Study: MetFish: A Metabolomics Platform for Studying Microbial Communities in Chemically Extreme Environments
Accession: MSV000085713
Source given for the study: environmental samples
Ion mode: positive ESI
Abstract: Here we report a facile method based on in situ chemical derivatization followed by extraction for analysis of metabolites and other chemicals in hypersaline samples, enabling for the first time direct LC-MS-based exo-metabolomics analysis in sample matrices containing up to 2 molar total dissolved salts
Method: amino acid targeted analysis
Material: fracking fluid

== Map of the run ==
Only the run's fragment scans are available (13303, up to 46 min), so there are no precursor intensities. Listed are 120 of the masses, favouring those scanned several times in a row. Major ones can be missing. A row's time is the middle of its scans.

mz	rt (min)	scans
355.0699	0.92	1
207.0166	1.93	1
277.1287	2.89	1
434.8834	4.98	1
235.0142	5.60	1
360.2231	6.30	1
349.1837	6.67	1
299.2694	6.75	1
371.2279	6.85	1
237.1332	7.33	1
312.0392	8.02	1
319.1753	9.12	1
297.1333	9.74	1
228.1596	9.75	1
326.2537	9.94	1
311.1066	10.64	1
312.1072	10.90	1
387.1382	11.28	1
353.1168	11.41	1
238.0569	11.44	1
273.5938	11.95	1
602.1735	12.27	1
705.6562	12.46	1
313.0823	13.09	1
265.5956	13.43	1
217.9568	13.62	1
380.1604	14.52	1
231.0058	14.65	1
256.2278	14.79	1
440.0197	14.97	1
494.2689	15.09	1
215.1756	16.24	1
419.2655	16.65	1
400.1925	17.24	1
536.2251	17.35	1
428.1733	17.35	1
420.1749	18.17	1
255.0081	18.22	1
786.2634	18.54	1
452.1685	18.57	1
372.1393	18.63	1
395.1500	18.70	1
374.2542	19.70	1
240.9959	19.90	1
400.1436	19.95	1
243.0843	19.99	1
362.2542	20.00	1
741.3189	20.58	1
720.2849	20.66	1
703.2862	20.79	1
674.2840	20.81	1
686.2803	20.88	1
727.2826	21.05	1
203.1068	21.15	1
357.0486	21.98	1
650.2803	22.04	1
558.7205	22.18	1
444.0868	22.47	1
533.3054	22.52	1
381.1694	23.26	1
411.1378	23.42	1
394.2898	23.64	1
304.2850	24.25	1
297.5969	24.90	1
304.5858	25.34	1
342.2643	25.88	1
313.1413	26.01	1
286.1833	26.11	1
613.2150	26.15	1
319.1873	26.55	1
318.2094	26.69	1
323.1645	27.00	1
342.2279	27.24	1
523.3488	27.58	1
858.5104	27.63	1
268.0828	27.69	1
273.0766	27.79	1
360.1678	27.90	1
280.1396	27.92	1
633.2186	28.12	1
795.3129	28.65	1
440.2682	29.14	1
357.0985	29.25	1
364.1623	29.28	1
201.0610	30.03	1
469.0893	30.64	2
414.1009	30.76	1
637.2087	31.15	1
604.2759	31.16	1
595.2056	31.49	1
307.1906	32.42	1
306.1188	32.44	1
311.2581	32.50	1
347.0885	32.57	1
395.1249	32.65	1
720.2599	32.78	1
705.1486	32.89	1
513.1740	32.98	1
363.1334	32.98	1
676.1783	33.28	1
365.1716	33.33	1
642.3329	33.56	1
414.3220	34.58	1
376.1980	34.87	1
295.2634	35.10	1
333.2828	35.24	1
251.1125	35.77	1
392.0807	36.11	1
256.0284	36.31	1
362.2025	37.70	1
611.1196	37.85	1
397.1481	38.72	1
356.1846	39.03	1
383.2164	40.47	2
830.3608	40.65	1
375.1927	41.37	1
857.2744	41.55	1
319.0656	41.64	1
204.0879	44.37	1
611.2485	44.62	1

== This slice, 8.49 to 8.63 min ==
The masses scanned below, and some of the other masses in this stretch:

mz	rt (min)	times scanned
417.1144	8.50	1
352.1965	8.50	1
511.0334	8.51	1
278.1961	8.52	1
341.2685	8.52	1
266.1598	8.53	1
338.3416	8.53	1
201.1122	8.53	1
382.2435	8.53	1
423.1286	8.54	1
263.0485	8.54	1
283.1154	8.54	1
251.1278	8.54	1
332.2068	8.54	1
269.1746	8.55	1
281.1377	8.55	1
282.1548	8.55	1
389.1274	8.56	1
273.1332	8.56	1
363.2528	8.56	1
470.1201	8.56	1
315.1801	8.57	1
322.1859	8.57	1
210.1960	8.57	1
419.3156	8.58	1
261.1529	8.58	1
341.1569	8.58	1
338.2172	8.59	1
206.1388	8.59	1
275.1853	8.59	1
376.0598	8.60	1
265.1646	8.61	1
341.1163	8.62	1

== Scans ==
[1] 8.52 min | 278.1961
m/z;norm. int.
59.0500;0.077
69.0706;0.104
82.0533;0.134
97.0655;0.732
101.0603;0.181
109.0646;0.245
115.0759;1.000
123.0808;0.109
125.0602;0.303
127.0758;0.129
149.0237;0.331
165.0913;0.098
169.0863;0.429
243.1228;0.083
Fragment formulas: 125.0602 C7H9O2+, 115.0759 C6H11O2+, 109.0646 C7H9O+, 97.0655 C6H9O+. Ion C13H28NO5+, likely [M+NH4]+ of C13H24O5; structure open.

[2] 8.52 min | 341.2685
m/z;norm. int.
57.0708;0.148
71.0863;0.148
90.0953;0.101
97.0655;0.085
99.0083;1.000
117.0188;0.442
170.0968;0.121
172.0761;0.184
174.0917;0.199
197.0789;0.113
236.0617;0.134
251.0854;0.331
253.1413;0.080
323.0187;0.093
Small ions: 99.0083 C4H3O3+, 97.0655 C6H9O+, 71.0863 C5H11+, 57.0708 C4H9+.

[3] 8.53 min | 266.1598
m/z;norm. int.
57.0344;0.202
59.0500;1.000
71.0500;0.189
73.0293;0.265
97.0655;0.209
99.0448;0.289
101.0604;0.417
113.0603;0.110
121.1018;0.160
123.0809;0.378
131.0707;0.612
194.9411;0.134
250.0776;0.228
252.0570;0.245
Ion C11H24NO6+, likely [M+NH4]+ of C11H20O6; structure open.

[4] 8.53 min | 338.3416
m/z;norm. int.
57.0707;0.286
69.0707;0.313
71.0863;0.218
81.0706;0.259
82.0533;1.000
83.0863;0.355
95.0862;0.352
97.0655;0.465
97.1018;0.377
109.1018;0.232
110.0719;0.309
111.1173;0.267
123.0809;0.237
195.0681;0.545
Best ion formula, uncertain: C22H44NO+.

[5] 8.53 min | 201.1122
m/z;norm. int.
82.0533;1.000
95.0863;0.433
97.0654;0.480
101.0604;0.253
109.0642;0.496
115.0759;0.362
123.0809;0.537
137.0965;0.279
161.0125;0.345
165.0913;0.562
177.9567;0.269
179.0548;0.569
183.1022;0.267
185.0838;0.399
Assigned ions: 165.0913 C10H13O2+, 123.0809 C8H11O+, 97.0654 C6H9O+, 95.0863 C7H11+. The ion is C10H17O4+.

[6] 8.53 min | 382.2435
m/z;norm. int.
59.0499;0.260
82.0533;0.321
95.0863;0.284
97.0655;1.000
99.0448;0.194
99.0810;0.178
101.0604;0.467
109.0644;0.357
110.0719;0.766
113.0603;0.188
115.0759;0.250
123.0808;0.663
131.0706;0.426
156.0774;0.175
Best ion formula, uncertain: C17H36NO8+.

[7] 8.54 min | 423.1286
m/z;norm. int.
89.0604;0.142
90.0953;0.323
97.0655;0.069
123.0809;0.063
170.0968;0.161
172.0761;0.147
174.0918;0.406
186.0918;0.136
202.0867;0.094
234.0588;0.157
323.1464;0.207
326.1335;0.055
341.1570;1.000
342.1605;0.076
Small ions: 123.0809 C8H11O+, 97.0655 C6H9O+, 89.0604 C4H9O2+.

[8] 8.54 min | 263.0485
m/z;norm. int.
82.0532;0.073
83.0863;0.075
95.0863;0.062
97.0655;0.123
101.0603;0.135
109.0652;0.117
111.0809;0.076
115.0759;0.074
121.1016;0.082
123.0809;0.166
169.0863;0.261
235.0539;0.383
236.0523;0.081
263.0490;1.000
Neutral losses: CO to 235.0539. Small ions: 109.0652 C7H9O+, 97.0655 C6H9O+.

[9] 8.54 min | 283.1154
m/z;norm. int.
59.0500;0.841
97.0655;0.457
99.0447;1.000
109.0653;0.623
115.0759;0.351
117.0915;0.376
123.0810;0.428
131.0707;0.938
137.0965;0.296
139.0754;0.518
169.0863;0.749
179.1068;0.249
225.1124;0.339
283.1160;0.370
Best ion formula, uncertain: C12H20NaO6+.

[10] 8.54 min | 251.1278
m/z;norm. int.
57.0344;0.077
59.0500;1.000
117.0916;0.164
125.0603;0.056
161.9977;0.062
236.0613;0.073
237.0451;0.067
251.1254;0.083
Best ion formula, uncertain: C12H20NaO4+.

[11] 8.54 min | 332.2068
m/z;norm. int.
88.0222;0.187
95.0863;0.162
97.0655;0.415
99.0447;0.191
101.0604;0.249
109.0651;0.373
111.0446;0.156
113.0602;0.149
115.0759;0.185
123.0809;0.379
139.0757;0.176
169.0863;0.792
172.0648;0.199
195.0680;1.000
Best ion formula, uncertain: C16H30NO6+. This spectrum alone may not be enough to confirm it.

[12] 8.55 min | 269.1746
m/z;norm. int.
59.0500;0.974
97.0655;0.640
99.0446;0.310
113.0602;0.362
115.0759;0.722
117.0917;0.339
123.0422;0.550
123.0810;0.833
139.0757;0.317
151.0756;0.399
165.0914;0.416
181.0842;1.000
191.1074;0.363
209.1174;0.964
Assigned product ions: 209.1174 C12H17O3+, 59.0500 C3H7O+. Best ion formula, uncertain: C15H25O4+.

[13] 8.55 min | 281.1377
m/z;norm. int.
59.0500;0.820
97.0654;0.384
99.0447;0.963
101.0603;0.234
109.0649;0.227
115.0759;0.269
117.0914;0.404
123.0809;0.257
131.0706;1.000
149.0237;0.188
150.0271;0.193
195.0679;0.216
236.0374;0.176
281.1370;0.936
Candidate ion formulas, none certain: C15H21O5+ 0.64. Top candidate: [M+H]+ of C15H20O5. If C15H21O5+: fragment formulas: 131.0706 C6H11O3+, 117.0914 C6H13O2+, 99.0447 C5H7O2+, 59.0500 C3H7O+.

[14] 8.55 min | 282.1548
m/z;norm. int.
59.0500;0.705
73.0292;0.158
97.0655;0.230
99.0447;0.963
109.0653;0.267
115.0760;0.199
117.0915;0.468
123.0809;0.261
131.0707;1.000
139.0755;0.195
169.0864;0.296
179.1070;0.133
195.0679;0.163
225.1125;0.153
Candidate ion formulas, none certain: C11H24NO7+ 0.77. Top candidate: [M+NH4]+ of C11H20O7. Small ions: 131.0707 C6H11O3+, 117.0915 C6H13O2+, 99.0447 C5H7O2+, 97.0655 C6H9O+, 59.0500 C3H7O+.

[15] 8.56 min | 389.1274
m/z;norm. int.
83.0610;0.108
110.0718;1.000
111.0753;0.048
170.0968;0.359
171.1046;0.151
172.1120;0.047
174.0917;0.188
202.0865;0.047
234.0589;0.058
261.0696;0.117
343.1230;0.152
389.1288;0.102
Fragments: 343.1230 C17H19N4O2S+, 261.0696 C13H13N2O2S+, 110.0718 C5H8N3+. [M+H]+ of C18H20N4O4S, probably CN(C)c1cccc2c(S(=O)(=O)NC(Cc3cnc[nH]3)C(=O)O)cccc12. Class: Naphthalenes.
Structure candidates for C18H20N4O4S [M+H]+, most likely first: CN(C)c1cccc2c(S(=O)(=O)NC(Cc3cnc[nH]3)C(=O)O)cccc12 72%; not listed 28%

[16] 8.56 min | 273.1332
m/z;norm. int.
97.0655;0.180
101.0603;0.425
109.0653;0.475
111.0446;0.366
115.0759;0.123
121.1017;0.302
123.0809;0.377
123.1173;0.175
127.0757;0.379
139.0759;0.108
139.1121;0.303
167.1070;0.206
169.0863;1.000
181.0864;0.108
Ion C13H21O6+, likely [M+H]+ of C13H20O6; structure open.

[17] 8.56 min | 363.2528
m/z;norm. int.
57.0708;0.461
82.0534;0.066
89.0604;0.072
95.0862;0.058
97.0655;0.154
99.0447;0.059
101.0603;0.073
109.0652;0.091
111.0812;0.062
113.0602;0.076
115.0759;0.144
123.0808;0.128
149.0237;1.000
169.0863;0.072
Ion C22H35O4+, likely [M+H]+ of C22H34O4; structure open. Class: Benzene and substituted derivatives.

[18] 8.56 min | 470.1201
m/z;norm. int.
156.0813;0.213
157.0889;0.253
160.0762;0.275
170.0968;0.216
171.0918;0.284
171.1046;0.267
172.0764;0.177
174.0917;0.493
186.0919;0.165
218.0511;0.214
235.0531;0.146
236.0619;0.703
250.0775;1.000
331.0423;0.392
Small ions: 156.0813 C11H10N+.

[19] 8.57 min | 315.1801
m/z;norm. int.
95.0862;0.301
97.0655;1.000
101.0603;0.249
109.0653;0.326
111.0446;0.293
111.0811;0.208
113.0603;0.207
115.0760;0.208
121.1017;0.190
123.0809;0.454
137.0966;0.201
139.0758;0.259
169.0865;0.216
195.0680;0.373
Best ion formula, uncertain: C16H27O6+.

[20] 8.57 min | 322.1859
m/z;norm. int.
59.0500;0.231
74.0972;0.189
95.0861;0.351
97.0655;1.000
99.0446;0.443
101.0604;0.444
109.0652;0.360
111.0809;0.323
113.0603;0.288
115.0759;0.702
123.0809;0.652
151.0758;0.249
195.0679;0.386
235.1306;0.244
Ion C14H28NO7+, likely [M+NH4]+ of C14H24O7; structure open.

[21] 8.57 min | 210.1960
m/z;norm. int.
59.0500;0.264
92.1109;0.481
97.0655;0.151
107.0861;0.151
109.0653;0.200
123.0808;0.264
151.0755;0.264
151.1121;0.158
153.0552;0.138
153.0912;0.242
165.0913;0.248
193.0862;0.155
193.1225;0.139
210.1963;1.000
Small ions: 107.0861 C8H11+.

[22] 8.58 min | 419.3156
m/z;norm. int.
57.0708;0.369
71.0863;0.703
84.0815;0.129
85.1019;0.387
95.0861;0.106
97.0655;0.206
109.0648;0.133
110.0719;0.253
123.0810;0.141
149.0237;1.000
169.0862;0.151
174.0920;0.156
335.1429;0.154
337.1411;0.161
Small ions: 110.0719 C5H8N3+, 97.0655 C6H9O+, 85.1019 C6H13+, 71.0863 C5H11+, 57.0708 C4H9+. Possible markers: 110.0719 (histidine immonium).

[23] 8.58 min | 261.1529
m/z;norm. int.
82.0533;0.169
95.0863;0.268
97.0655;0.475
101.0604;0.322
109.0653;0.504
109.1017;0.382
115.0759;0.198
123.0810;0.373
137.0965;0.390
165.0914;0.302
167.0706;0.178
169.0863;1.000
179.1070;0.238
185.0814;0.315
Ion C12H22NO5+, likely [M+NH4]+ of C12H18O5; structure open. What was isolated is the M+1 isotope of that ion.

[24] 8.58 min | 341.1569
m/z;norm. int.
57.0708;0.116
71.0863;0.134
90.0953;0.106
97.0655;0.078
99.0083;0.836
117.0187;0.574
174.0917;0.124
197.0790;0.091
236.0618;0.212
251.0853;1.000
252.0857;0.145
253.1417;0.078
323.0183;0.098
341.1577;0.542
Best ion formula, uncertain: C15H26NaO7+. This ion alone may not settle the call.

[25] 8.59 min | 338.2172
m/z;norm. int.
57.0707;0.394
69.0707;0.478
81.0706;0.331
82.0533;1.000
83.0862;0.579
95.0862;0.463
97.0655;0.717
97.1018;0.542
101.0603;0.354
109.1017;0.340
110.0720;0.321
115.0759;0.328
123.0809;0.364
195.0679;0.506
Small ions: 97.1018 C7H13+, 97.0655 C6H9O+, 95.0862 C7H11+, 83.0862 C6H11+, 69.0707 C5H9+.

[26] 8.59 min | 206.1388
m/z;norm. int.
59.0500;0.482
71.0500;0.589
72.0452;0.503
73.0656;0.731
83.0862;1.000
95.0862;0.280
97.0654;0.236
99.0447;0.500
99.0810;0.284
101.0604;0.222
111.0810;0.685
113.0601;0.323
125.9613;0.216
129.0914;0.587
Best ion formula, uncertain: C9H20NO4+.

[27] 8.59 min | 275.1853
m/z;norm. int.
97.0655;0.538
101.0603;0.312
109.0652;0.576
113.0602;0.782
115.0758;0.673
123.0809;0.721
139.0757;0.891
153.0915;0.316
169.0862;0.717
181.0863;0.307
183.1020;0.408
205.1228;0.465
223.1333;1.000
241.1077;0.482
Assigned ions: 223.1333 C13H19O3+, 139.0757 C8H11O2+, 123.0809 C8H11O+, 115.0758 C6H11O2+, 113.0602 C6H9O2+, 109.0652 C7H9O+. Best ion formula, uncertain: C14H27O5+.
Structure candidates for C14H26O5 [M+H]+, most likely first: diethyl 2-butyl-2-(2-methoxyethyl)propanedioate, CCCCC(CCOC)(C(=O)OCC)C(=O)OCC 13%; not listed 87%

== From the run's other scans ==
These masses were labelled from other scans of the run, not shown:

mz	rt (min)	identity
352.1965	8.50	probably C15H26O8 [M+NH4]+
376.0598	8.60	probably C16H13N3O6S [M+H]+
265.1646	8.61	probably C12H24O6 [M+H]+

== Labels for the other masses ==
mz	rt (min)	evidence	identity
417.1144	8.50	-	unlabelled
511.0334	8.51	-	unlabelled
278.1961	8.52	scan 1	probably C13H24O5 [M+NH4]+
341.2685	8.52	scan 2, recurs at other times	unlabelled (perhaps background, or a peak's tail)
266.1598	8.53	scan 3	probably C11H20O6 [M+NH4]+
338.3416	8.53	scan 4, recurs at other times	tentatively C22H44NO+ (perhaps background, or a peak's tail)
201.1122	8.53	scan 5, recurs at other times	probably C10H17O4+ (perhaps background, or a peak's tail)
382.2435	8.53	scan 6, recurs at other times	tentatively C17H36NO8+ (perhaps background, or a peak's tail)
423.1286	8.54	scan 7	unlabelled
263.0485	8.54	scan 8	unlabelled
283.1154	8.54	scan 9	tentatively C12H20NaO6+
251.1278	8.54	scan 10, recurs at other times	tentatively C12H20NaO4+ (perhaps background, or a peak's tail)
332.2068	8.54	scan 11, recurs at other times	tentatively C16H30NO6+ (perhaps background, or a peak's tail)
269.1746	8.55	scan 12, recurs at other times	tentatively C15H25O4+ (perhaps background, or a peak's tail)
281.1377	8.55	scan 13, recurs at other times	unlabelled (perhaps background, or a peak's tail)
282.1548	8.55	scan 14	unlabelled
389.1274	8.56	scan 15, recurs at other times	likely CN(C)c1cccc2c(S(=O)(=O)NC(Cc3cnc[nH]3)C(=O)O)cccc12, C18H20N4O4S [M+H]+ (perhaps background, or a peak's tail)
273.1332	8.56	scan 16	probably C13H20O6 [M+H]+
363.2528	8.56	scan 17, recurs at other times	probably C22H34O4 [M+H]+ (perhaps background, or a peak's tail)
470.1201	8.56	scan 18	unlabelled
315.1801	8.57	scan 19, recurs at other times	tentatively C16H27O6+ (perhaps background, or a peak's tail)
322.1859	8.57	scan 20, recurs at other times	probably C14H24O7 [M+NH4]+ (perhaps background, or a peak's tail)
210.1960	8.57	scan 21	unlabelled
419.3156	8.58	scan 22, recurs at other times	unlabelled (perhaps background, or a peak's tail)
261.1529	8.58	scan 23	perhaps an isotope peak of C12H22NO5+
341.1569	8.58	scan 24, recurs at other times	tentatively C15H26NaO7+ (perhaps background, or a peak's tail)
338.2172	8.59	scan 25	unlabelled
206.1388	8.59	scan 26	tentatively C9H20NO4+
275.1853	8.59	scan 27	tentatively C14H27O5+
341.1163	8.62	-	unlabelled